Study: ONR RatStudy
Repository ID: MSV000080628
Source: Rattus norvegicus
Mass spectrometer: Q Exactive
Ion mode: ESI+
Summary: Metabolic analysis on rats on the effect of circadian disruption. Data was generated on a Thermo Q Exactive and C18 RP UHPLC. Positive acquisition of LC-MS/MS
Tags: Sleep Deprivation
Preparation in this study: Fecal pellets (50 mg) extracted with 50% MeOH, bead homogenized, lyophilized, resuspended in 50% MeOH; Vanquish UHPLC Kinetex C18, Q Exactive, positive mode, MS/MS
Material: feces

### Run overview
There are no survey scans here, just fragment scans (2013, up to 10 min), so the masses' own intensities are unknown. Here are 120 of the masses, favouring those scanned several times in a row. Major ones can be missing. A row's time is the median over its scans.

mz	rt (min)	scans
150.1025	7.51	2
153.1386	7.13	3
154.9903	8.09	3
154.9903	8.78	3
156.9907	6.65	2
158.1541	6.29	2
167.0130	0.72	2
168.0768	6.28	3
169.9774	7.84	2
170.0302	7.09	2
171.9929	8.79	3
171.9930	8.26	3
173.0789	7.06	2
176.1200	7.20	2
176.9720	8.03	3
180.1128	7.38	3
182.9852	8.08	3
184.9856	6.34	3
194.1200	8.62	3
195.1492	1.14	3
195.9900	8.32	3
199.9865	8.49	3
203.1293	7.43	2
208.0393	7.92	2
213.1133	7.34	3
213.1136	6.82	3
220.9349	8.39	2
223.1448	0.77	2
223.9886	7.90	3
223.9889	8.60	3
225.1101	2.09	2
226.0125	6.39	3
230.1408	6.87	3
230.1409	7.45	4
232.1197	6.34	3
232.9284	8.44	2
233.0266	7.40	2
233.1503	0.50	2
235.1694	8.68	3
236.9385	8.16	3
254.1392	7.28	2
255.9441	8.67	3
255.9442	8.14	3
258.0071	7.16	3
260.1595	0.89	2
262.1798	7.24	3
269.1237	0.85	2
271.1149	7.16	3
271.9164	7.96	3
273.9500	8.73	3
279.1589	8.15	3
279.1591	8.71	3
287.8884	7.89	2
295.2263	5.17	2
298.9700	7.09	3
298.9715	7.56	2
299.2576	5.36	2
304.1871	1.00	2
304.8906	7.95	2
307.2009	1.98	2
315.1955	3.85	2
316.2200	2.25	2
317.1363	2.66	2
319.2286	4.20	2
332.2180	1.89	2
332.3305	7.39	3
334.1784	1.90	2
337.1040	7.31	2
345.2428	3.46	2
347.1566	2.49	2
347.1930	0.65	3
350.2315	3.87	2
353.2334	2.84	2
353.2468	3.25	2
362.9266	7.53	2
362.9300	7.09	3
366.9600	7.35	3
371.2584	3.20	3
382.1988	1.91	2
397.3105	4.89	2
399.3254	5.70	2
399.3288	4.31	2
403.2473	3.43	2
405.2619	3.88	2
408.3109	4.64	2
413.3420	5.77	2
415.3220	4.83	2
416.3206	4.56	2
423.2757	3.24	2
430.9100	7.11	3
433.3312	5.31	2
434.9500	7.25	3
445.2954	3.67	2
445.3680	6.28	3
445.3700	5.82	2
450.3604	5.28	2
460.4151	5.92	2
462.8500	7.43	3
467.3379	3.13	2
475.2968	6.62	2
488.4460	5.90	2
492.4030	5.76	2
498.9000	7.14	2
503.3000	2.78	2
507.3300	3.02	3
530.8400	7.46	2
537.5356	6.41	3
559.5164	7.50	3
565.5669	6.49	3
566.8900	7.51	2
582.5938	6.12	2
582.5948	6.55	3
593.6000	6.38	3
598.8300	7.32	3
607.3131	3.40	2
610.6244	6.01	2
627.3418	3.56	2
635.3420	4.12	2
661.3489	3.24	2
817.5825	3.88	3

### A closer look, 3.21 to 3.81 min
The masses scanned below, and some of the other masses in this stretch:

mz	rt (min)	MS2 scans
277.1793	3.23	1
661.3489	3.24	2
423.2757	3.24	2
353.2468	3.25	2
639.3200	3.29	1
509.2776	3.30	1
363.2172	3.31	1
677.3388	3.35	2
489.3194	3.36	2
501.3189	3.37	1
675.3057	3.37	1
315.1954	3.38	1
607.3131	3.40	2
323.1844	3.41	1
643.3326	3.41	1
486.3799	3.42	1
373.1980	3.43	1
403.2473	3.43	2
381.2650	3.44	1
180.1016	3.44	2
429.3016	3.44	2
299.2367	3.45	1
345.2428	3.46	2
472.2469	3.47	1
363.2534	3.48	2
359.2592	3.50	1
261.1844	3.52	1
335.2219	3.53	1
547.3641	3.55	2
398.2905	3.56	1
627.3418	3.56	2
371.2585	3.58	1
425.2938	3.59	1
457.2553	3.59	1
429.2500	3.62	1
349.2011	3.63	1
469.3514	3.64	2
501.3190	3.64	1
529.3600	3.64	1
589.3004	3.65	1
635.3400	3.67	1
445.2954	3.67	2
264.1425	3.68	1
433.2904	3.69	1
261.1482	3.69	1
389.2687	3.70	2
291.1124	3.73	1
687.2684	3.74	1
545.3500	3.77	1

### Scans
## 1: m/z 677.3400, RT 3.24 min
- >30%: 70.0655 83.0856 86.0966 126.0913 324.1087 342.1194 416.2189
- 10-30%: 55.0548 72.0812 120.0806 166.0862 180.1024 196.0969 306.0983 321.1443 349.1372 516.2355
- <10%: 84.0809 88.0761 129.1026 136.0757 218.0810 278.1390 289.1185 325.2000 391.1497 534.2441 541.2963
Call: Low-mass fragments fit 129.1026 C6H13N2O+, 120.0806 C8H10N+, 88.0761 C4H10NO+, 86.0966 C5H12N+, 84.0809 C5H10N+, 83.0856 C6H11+, 72.0812 C4H10N+, 70.0655 C4H8N+, 55.0548 C4H7+.

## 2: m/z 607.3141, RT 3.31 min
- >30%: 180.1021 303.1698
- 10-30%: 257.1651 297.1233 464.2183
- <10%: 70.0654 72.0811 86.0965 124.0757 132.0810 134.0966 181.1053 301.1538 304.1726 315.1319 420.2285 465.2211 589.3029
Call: Best ion formula, uncertain: C33H43N4O7+. Estimated probability 0.72.
Assigned peaks: m/z 70.0654 C4H8N+; m/z 72.0811 C4H10N+; m/z 86.0965 C5H12N+; m/z 124.0757 C7H10NO+; m/z 134.0966 C9H12N+; m/z 180.1021 C10H14NO2+; m/z 257.1651 C16H21N2O+; m/z 297.1233 C17H17N2O3+; m/z 301.1538 C17H21N2O3+; m/z 303.1698 C17H23N2O3+; m/z 464.2183 C26H30N3O5+

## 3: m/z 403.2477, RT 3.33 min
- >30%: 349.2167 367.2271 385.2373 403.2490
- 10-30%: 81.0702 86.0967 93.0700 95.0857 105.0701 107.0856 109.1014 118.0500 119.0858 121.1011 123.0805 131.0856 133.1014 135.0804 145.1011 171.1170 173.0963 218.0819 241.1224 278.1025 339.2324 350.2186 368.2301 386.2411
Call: Mass differences fit H2O to 385.2373, 2 H2O to 367.2271, 3 H2O to 349.2167, CH2O2 + H2O to 339.2324. Low-mass fragments fit 171.1170 C13H15+, 145.1011 C11H13+, 133.1014 C10H13+, 131.0856 C10H11+, 121.1011 C9H13+, 119.0858 C9H11+, 118.0500 C4H8NO3+, 109.1014 C8H13+, 107.0856 C8H11+, 105.0701 C8H9+, 95.0857 C7H11+, 93.0700 C7H9+, 86.0967 C5H12N+, 81.0702 C6H9+.

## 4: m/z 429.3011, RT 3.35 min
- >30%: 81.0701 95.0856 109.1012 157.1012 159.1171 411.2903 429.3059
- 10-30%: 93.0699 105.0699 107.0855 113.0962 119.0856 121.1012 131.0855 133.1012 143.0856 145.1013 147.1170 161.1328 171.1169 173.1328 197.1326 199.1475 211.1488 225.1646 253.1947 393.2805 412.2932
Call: Level 3: related to the [M+H-H2O]+ ion of Gitoxigenin, CC12CCC(O)CC1CCC1C2CCC2(C)C(C3=CC(=O)OC3)C(O)CC12O, with +C4H8 (+56.0626 Da). That gives C27H41O4+. The formula is firmer than the structure.
Assigned peaks: m/z 81.0701 C6H9+; m/z 93.0699 C7H9+; m/z 95.0856 C7H11+; m/z 105.0699 C8H9+; m/z 107.0855 C8H11+; m/z 109.1012 C8H13+; m/z 119.0856 C9H11+; m/z 121.1012 C9H13+; m/z 131.0855 C10H11+; m/z 133.1012 C10H13+; m/z 143.0856 C11H11+; m/z 145.1013 C11H13+; m/z 147.1170 C11H15+; m/z 157.1012 C12H13+; m/z 159.1171 C12H15+; m/z 161.1328 C12H17+; m/z 171.1169 C13H15+; m/z 173.1328 C13H17+; m/z 197.1326 C15H17+; m/z 199.1475 C15H19+; m/z 211.1488 C16H19+; m/z 225.1646 C17H21+; m/z 253.1947 C19H25+; m/z 393.2805 C27H37O2+ (2 H2O lost); m/z 411.2903 C27H39O3+ (H2O lost)

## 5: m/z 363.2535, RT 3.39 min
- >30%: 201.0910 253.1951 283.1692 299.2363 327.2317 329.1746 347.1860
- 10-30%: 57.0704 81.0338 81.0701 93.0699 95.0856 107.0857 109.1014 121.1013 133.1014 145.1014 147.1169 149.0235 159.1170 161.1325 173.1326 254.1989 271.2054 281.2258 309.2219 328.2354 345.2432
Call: Likely formula C22H34O4 ([M+H]+, ion C22H35O4+). Estimated probability 0.76. Likely class: Steroids and steroid derivatives.
Assigned peaks: m/z 57.0704 C4H9+; m/z 81.0338 C5H5O+; m/z 81.0701 C6H9+; m/z 93.0699 C7H9+; m/z 95.0856 C7H11+; m/z 107.0857 C8H11+; m/z 109.1014 C8H13+; m/z 121.1013 C9H13+; m/z 133.1014 C10H13+; m/z 145.1014 C11H13+; m/z 147.1169 C11H15+; m/z 149.0235 C8H5O3+; m/z 159.1170 C12H15+; m/z 161.1325 C12H17+; m/z 173.1326 C13H17+; m/z 253.1951 C19H25+; m/z 271.2054 C19H27O+ (C3H8O3 lost); m/z 281.2258 C21H29+; m/z 283.1692 C19H23O2+; m/z 299.2363 C21H31O+ (CH2O2 + H2O lost); m/z 309.2219 C22H29O+ (3 H2O lost); m/z 327.2317 C22H31O2+ (2 H2O lost); m/z 345.2432 C22H33O3+ (H2O lost)
Structure candidates for C22H34O4 [M+H]+, most likely first: CC(C(=O)O)C1CCC2C3CCC4CC(O)CCC4(C)C3C(=O)CC12C (20%); CC1CCC2C3CCC(C(C)C(=O)O)C3(C)CC(=O)C23CCCC(C1)O3 (7%); CC1C(=O)OC2CC3C4CCC5CC(O)C(O)CC5(C)C4CCC3(C)C21 (6%); something else (67%)

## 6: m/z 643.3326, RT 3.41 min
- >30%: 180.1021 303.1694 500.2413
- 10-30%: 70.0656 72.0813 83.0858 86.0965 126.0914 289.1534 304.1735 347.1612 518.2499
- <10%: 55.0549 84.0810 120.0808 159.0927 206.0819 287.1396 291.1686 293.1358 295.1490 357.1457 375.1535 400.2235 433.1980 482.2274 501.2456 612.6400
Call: Likely formula C33H46N4O9 ([M+H]+, ion C33H47N4O9+). Estimated probability 0.78.
Assigned peaks: m/z 55.0549 C4H7+; m/z 70.0656 C4H8N+; m/z 72.0813 C4H10N+; m/z 83.0858 C6H11+; m/z 86.0965 C5H12N+; m/z 126.0914 C7H12NO+; m/z 180.1021 C10H14NO2+; m/z 206.0819 C11H12NO3+; m/z 289.1534 C16H21N2O3+; m/z 293.1358 C11H21N2O7+; m/z 303.1694 C17H23N2O3+; m/z 347.1612 C18H23N2O5+; m/z 357.1457 C19H21N2O5+; m/z 400.2235 C22H30N3O4+; m/z 433.1980 C22H29N2O7+; m/z 482.2274 C26H32N3O6+; m/z 518.2499 C26H36N3O8+

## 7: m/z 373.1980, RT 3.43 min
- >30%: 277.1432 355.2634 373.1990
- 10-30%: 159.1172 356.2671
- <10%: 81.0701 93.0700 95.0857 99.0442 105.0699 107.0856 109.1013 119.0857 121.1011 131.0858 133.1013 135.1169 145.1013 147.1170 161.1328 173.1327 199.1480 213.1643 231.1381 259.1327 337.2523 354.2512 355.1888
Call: Likely formula C20H30O5 ([M+Na]+, ion C20H30NaO5+). Estimated probability 0.78.
Assigned peaks: m/z 81.0701 C6H9+; m/z 93.0700 C7H9+; m/z 95.0857 C7H11+; m/z 99.0442 C5H7O2+; m/z 105.0699 C8H9+; m/z 107.0856 C8H11+; m/z 109.1013 C8H13+; m/z 119.0857 C9H11+; m/z 121.1011 C9H13+; m/z 131.0858 C10H11+; m/z 133.1013 C10H13+; m/z 135.1169 C10H15+; m/z 145.1013 C11H13+; m/z 147.1170 C11H15+; m/z 159.1172 C12H15+; m/z 161.1328 C12H17+; m/z 173.1327 C13H17+; m/z 199.1480 C15H19+; m/z 213.1643 C16H21+; m/z 231.1381 C15H19O2+; m/z 259.1327 C16H19O3+; m/z 277.1432 C16H21O4+ (C4H9NaO lost); m/z 355.1888 C20H28NaO4+ (H2O lost); m/z 373.1990 C20H30NaO5+ precursor

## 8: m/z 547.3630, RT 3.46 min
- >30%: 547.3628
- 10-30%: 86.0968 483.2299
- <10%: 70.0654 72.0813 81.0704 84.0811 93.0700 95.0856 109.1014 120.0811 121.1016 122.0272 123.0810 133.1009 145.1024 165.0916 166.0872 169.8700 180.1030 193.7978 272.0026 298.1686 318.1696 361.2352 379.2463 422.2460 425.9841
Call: Low-mass fragments fit 166.0872 C9H12NO2+, 133.1009 C10H13+, 123.0810 C8H11O+, 121.1016 C9H13+, 120.0811 C8H10N+, 109.1014 C8H13+, 95.0856 C7H11+, 93.0700 C7H9+, 86.0968 C5H12N+, 84.0811 C5H10N+, 81.0704 C6H9+, 72.0813 C4H10N+, 70.0654 C4H8N+.

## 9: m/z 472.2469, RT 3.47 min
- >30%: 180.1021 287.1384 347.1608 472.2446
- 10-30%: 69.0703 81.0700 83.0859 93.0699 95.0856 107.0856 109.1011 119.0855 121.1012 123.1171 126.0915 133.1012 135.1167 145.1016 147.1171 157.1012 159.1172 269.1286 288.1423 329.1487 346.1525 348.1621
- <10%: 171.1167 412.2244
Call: Likely formula C25H33N3O6 ([M+H]+, ion C25H34N3O6+). A better scan would help confirm this. Estimated probability 0.73.
Assigned peaks: m/z 69.0703 C5H9+; m/z 81.0700 C6H9+; m/z 83.0859 C6H11+; m/z 93.0699 C7H9+; m/z 95.0856 C7H11+; m/z 107.0856 C8H11+; m/z 109.1011 C8H13+; m/z 119.0855 C9H11+; m/z 121.1012 C9H13+; m/z 123.1171 C9H15+; m/z 126.0915 C7H12NO+; m/z 133.1012 C10H13+; m/z 135.1167 C10H15+; m/z 145.1016 C11H13+; m/z 147.1171 C11H15+; m/z 157.1012 C12H13+; m/z 159.1172 C12H15+; m/z 171.1167 C13H15+; m/z 180.1021 C10H14NO2+; m/z 269.1286 C16H17N2O2+; m/z 287.1384 C16H19N2O3+; m/z 329.1487 C18H21N2O4+; m/z 346.1525 C18H22N2O5+•; m/z 347.1608 C18H23N2O5+; m/z 412.2244 C23H30N3O4+ (C2H4O2 lost); m/z 472.2446 C25H34N3O6+ precursor

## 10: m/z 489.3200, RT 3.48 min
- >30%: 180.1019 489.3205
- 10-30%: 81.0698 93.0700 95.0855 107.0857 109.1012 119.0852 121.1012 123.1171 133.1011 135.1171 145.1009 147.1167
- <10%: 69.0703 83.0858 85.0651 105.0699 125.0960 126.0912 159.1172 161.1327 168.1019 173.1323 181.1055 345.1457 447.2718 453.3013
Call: Mass differences fit C3H6 to 447.2718. Low-mass fragments fit 173.1323 C13H17+, 161.1327 C12H17+, 159.1172 C12H15+, 147.1167 C11H15+, 145.1009 C11H13+, 135.1171 C10H15+, 133.1011 C10H13+, 123.1171 C9H15+, 121.1012 C9H13+, 119.0852 C9H11+, 109.1012 C8H13+, 107.0857 C8H11+, 105.0699 C8H9+, 95.0855 C7H11+, 93.0700 C7H9+, 85.0651 C5H9O+, 83.0858 C6H11+, 81.0698 C6H9+, 69.0703 C5H9+.

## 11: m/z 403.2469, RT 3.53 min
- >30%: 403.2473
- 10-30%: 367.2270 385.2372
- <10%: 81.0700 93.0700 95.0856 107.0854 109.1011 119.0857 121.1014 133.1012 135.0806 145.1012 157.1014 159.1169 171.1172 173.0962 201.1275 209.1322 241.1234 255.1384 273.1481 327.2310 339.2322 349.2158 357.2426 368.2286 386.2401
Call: Tentative: Dehydrocholic acid (C24H34O5, [M+H]+), CC(CCC(=O)O)C1CCC2C3C(=O)CC4CC(=O)CCC4(C)C3CC(=O)C12C, or a close isomer.
Assigned peaks: m/z 81.0700 C6H9+; m/z 93.0700 C7H9+; m/z 95.0856 C7H11+; m/z 107.0854 C8H11+; m/z 119.0857 C9H11+; m/z 133.1012 C10H13+; m/z 145.1012 C11H13+; m/z 157.1014 C12H13+; m/z 159.1169 C12H15+; m/z 171.1172 C13H15+; m/z 209.1322 C16H17+; m/z 339.2322 C23H31O2+ (CH2O2 + H2O lost); m/z 349.2158 C24H29O2+ (3 H2O lost); m/z 367.2270 C24H31O3+ (2 H2O lost); m/z 385.2372 C24H33O4+ (H2O lost); m/z 403.2473 C24H35O5+ precursor

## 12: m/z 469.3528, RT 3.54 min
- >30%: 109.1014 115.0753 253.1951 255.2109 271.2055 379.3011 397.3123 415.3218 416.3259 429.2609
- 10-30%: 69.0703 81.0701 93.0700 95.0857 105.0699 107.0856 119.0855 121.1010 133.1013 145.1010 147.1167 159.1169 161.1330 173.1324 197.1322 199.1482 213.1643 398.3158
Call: Likely formula C27H48O6 ([M+H]+, ion C27H49O6+). Estimated probability 0.83. Likely class: Steroids and steroid derivatives. A better scan would help confirm this.
Assigned peaks: m/z 69.0703 C5H9+; m/z 81.0701 C6H9+; m/z 93.0700 C7H9+; m/z 95.0857 C7H11+; m/z 105.0699 C8H9+; m/z 107.0856 C8H11+; m/z 109.1014 C8H13+; m/z 115.0753 C6H11O2+; m/z 119.0855 C9H11+; m/z 121.1010 C9H13+; m/z 133.1013 C10H13+; m/z 145.1010 C11H13+; m/z 147.1167 C11H15+; m/z 159.1169 C12H15+; m/z 161.1330 C12H17+; m/z 173.1324 C13H17+; m/z 197.1322 C15H17+; m/z 199.1482 C15H19+; m/z 213.1643 C16H21+; m/z 253.1951 C19H25+; m/z 255.2109 C19H27+; m/z 379.3011 C27H39O+; m/z 397.3123 C27H41O2+; m/z 415.3218 C27H43O3+ (3 H2O lost)

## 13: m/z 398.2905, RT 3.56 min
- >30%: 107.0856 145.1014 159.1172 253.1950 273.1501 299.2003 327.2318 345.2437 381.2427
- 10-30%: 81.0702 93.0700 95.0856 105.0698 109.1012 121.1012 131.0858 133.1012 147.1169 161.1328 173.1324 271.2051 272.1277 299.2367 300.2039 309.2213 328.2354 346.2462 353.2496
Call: Likely formula C22H36O5 ([M+NH4]+, ion C22H40NO5+). Estimated probability 0.94.
Assigned peaks: m/z 81.0702 C6H9+; m/z 93.0700 C7H9+; m/z 95.0856 C7H11+; m/z 105.0698 C8H9+; m/z 107.0856 C8H11+; m/z 109.1012 C8H13+; m/z 121.1012 C9H13+; m/z 131.0858 C10H11+; m/z 133.1012 C10H13+; m/z 145.1014 C11H13+; m/z 147.1169 C11H15+; m/z 159.1172 C12H15+; m/z 161.1328 C12H17+; m/z 173.1324 C13H17+; m/z 253.1950 C19H25+; m/z 271.2051 C19H27O+; m/z 299.2003 C20H27O2+; m/z 299.2367 C21H31O+; m/z 309.2213 C22H29O+; m/z 327.2318 C22H31O2+; m/z 345.2437 C22H33O3+ (2 H2O + NH3 lost)
Structure candidates for C22H36O5 [M+NH4]+, most likely first: Dinorhyocholic acid, CC(C(=O)O)C1CCC2C3C(O)C(O)C4CC(O)CCC4(C)C3CCC12C (11%); Dinoravicholic acid, CC(C(=O)O)C1C(O)CC2C3C(O)CC4CC(O)CCC4(C)C3CCC21C (7%); CC(C(=O)O)C1CCC2C3CCC4CC(O)(O)CCC4(C)C3CC(O)C12C (4%); something else (78%)

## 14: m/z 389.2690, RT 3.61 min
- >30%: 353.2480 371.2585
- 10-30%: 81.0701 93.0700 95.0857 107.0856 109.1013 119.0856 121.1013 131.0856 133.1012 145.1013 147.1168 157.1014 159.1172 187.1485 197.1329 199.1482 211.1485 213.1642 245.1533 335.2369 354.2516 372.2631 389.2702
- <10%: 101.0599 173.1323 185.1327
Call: The ion is C24H37O4+. A better scan would help confirm this. Estimated probability 0.98.
Assigned peaks: m/z 81.0701 C6H9+; m/z 93.0700 C7H9+; m/z 95.0857 C7H11+; m/z 101.0599 C5H9O2+; m/z 107.0856 C8H11+; m/z 109.1013 C8H13+; m/z 119.0856 C9H11+; m/z 121.1013 C9H13+; m/z 131.0856 C10H11+; m/z 133.1012 C10H13+; m/z 145.1013 C11H13+; m/z 147.1168 C11H15+; m/z 157.1014 C12H13+; m/z 159.1172 C12H15+; m/z 173.1323 C13H17+; m/z 185.1327 C14H17+; m/z 187.1485 C14H19+; m/z 197.1329 C15H17+; m/z 199.1482 C15H19+; m/z 211.1485 C16H19+; m/z 213.1642 C16H21+; m/z 245.1533 C16H21O2+; m/z 335.2369 C24H31O+ (3 H2O lost); m/z 353.2480 C24H33O2+ (2 H2O lost); m/z 371.2585 C24H35O3+ (H2O lost); m/z 389.2702 C24H37O4+ precursor

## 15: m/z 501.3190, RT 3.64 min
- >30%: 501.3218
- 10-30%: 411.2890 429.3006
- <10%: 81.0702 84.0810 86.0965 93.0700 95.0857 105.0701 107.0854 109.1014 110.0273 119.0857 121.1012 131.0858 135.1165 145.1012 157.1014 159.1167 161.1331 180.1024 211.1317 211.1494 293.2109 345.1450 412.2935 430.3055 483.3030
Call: Low-mass fragments fit 161.1331 C12H17+, 159.1167 C12H15+, 157.1014 C12H13+, 145.1012 C11H13+, 135.1165 C10H15+, 131.0858 C10H11+, 121.1012 C9H13+, 119.0857 C9H11+, 109.1014 C8H13+, 107.0854 C8H11+, 105.0701 C8H9+, 95.0857 C7H11+, 93.0700 C7H9+, 86.0965 C5H12N+, 84.0810 C5H10N+, 81.0702 C6H9+.

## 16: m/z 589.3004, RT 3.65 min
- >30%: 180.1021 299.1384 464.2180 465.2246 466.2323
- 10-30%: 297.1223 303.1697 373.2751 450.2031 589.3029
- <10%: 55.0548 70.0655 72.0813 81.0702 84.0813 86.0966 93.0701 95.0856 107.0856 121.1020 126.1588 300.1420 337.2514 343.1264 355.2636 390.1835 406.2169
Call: Likely formula C33H40N4O6 ([M+H]+, ion C33H41N4O6+). Estimated probability 0.94.
Assigned peaks: m/z 70.0655 C4H8N+; m/z 72.0813 C4H10N+; m/z 81.0702 C6H9+; m/z 84.0813 C5H10N+; m/z 86.0966 C5H12N+; m/z 93.0701 C7H9+; m/z 95.0856 C7H11+; m/z 107.0856 C8H11+; m/z 121.1020 C9H13+; m/z 180.1021 C10H14NO2+; m/z 297.1223 C17H17N2O3+; m/z 299.1384 C17H19N2O3+; m/z 303.1697 C17H23N2O3+; m/z 355.2636 C24H35O2+; m/z 406.2169 C29H28NO+; m/z 450.2031 C25H28N3O5+; m/z 464.2180 C26H30N3O5+; m/z 465.2246 C26H31N3O5+•; m/z 466.2323 C26H32N3O5+; m/z 589.3029 C33H41N4O6+ precursor

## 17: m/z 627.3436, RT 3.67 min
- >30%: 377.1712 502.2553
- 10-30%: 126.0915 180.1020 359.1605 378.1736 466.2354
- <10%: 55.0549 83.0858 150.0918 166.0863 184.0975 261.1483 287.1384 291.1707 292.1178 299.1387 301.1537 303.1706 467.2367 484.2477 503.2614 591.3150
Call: Best ion formula, uncertain: C33H47N4O8+. Estimated probability 0.63.
Assigned peaks: m/z 83.0858 C6H11+; m/z 126.0915 C7H12NO+; m/z 166.0863 C9H12NO2+; m/z 180.1020 C10H14NO2+; m/z 184.0975 C9H14NO3+; m/z 291.1707 C16H23N2O3+; m/z 292.1178 C15H18NO5+; m/z 299.1387 C17H19N2O3+; m/z 359.1605 C19H23N2O5+; m/z 377.1712 C19H25N2O6+; m/z 466.2354 C26H32N3O5+; m/z 484.2477 C31H34NO4+; m/z 502.2553 C26H36N3O7+

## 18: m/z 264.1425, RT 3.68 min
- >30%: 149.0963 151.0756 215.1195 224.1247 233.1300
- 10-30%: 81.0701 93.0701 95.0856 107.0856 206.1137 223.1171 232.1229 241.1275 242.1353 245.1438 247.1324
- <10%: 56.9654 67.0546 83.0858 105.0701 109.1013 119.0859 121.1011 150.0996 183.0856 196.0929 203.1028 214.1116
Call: Low-mass fragments fit 121.1011 C9H13+, 119.0859 C9H11+, 109.1013 C8H13+, 107.0856 C8H11+, 105.0701 C8H9+, 95.0856 C7H11+, 93.0701 C7H9+, 83.0858 C6H11+, 81.0701 C6H9+, 67.0546 C5H7+.

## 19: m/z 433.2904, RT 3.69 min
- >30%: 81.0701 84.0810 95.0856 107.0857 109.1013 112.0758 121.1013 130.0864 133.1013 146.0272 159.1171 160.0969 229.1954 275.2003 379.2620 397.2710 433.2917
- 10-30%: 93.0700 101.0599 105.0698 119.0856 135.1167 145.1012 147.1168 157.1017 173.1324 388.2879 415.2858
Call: Mass differences fit 2 H2O to 397.2710. Low-mass fragments fit 173.1324 C13H17+, 159.1171 C12H15+, 157.1017 C12H13+, 147.1168 C11H15+, 145.1012 C11H13+, 135.1167 C10H15+, 133.1013 C10H13+, 121.1013 C9H13+, 119.0856 C9H11+, 109.1013 C8H13+, 107.0857 C8H11+, 105.0698 C8H9+, 95.0856 C7H11+, 93.0700 C7H9+, 84.0810 C5H10N+, 81.0701 C6H9+. Tentative formulas, best first: C21H41N2O7+, score 0.27.

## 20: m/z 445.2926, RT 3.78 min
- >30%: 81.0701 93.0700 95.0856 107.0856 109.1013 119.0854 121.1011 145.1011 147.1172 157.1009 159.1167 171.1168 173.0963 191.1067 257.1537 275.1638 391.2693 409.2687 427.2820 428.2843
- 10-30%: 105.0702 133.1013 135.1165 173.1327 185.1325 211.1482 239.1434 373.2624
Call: Best ion formula, uncertain: C27H41O5+. This ion alone may not settle the call. Estimated probability 0.82.
Assigned peaks: m/z 81.0701 C6H9+; m/z 93.0700 C7H9+; m/z 95.0856 C7H11+; m/z 105.0702 C8H9+; m/z 107.0856 C8H11+; m/z 109.1013 C8H13+; m/z 119.0854 C9H11+; m/z 121.1011 C9H13+; m/z 133.1013 C10H13+; m/z 135.1165 C10H15+; m/z 145.1011 C11H13+; m/z 147.1172 C11H15+; m/z 157.1009 C12H13+; m/z 159.1167 C12H15+; m/z 171.1168 C13H15+; m/z 173.0963 C12H13O+; m/z 173.1327 C13H17+; m/z 185.1325 C14H17+; m/z 191.1067 C12H15O2+; m/z 211.1482 C16H19+; m/z 239.1434 C17H19O+; m/z 257.1537 C17H21O2+; m/z 275.1638 C17H23O3+

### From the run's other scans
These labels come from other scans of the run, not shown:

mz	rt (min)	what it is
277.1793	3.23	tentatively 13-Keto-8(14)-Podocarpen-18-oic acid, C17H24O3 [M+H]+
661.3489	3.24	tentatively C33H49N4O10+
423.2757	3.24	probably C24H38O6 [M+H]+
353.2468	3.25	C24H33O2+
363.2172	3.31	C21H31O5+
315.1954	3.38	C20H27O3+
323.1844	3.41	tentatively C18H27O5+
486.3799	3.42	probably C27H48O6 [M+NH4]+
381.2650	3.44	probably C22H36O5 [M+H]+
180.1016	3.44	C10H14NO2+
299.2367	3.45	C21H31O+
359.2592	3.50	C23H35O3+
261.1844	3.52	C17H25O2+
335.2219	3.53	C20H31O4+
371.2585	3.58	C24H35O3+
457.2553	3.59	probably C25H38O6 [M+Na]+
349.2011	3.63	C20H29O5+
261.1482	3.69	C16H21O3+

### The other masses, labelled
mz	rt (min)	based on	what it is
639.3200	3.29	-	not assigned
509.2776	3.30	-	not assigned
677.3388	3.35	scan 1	not assigned
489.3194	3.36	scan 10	not assigned
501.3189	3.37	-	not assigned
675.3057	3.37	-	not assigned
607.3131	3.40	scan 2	tentatively C33H43N4O7+
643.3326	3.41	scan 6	probably C33H46N4O9 [M+H]+
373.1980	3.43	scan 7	probably C20H30O5 [M+Na]+
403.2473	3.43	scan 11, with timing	tentatively Dehydrocholic acid or an isomer, C24H34O5 [M+H]+, though it may just be [M+Na]+ of the molecule that gives 381.2650 (C22H36O5)
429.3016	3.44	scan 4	C27H41O4+
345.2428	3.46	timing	probably [M+H-2H2O]+ of the molecule that gives 381.2650 (C22H36O5)
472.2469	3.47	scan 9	probably C25H33N3O6 [M+H]+
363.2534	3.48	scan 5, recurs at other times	probably C22H34O4 [M+H]+ (perhaps background, or a peak's tail)
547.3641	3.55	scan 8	not assigned
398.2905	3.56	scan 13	probably C22H36O5 [M+NH4]+
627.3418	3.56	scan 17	tentatively C33H47N4O8+
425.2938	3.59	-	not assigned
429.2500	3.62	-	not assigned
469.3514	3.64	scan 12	probably C27H48O6 [M+H]+
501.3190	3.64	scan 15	not assigned
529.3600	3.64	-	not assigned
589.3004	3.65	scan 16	probably C33H40N4O6 [M+H]+
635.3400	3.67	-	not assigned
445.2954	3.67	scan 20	tentatively C27H41O5+
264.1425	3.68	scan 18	not assigned
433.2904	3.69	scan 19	not assigned
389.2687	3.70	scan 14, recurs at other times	probably C24H37O4+ (perhaps background, or a peak's tail)
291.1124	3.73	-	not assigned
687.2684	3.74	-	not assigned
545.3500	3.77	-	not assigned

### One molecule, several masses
- At 3.44 min, 2 masses probably come from one molecule, C22H36O5: 381.2650 [M+H]+ and 345.2428 [M+H-2H2O]+.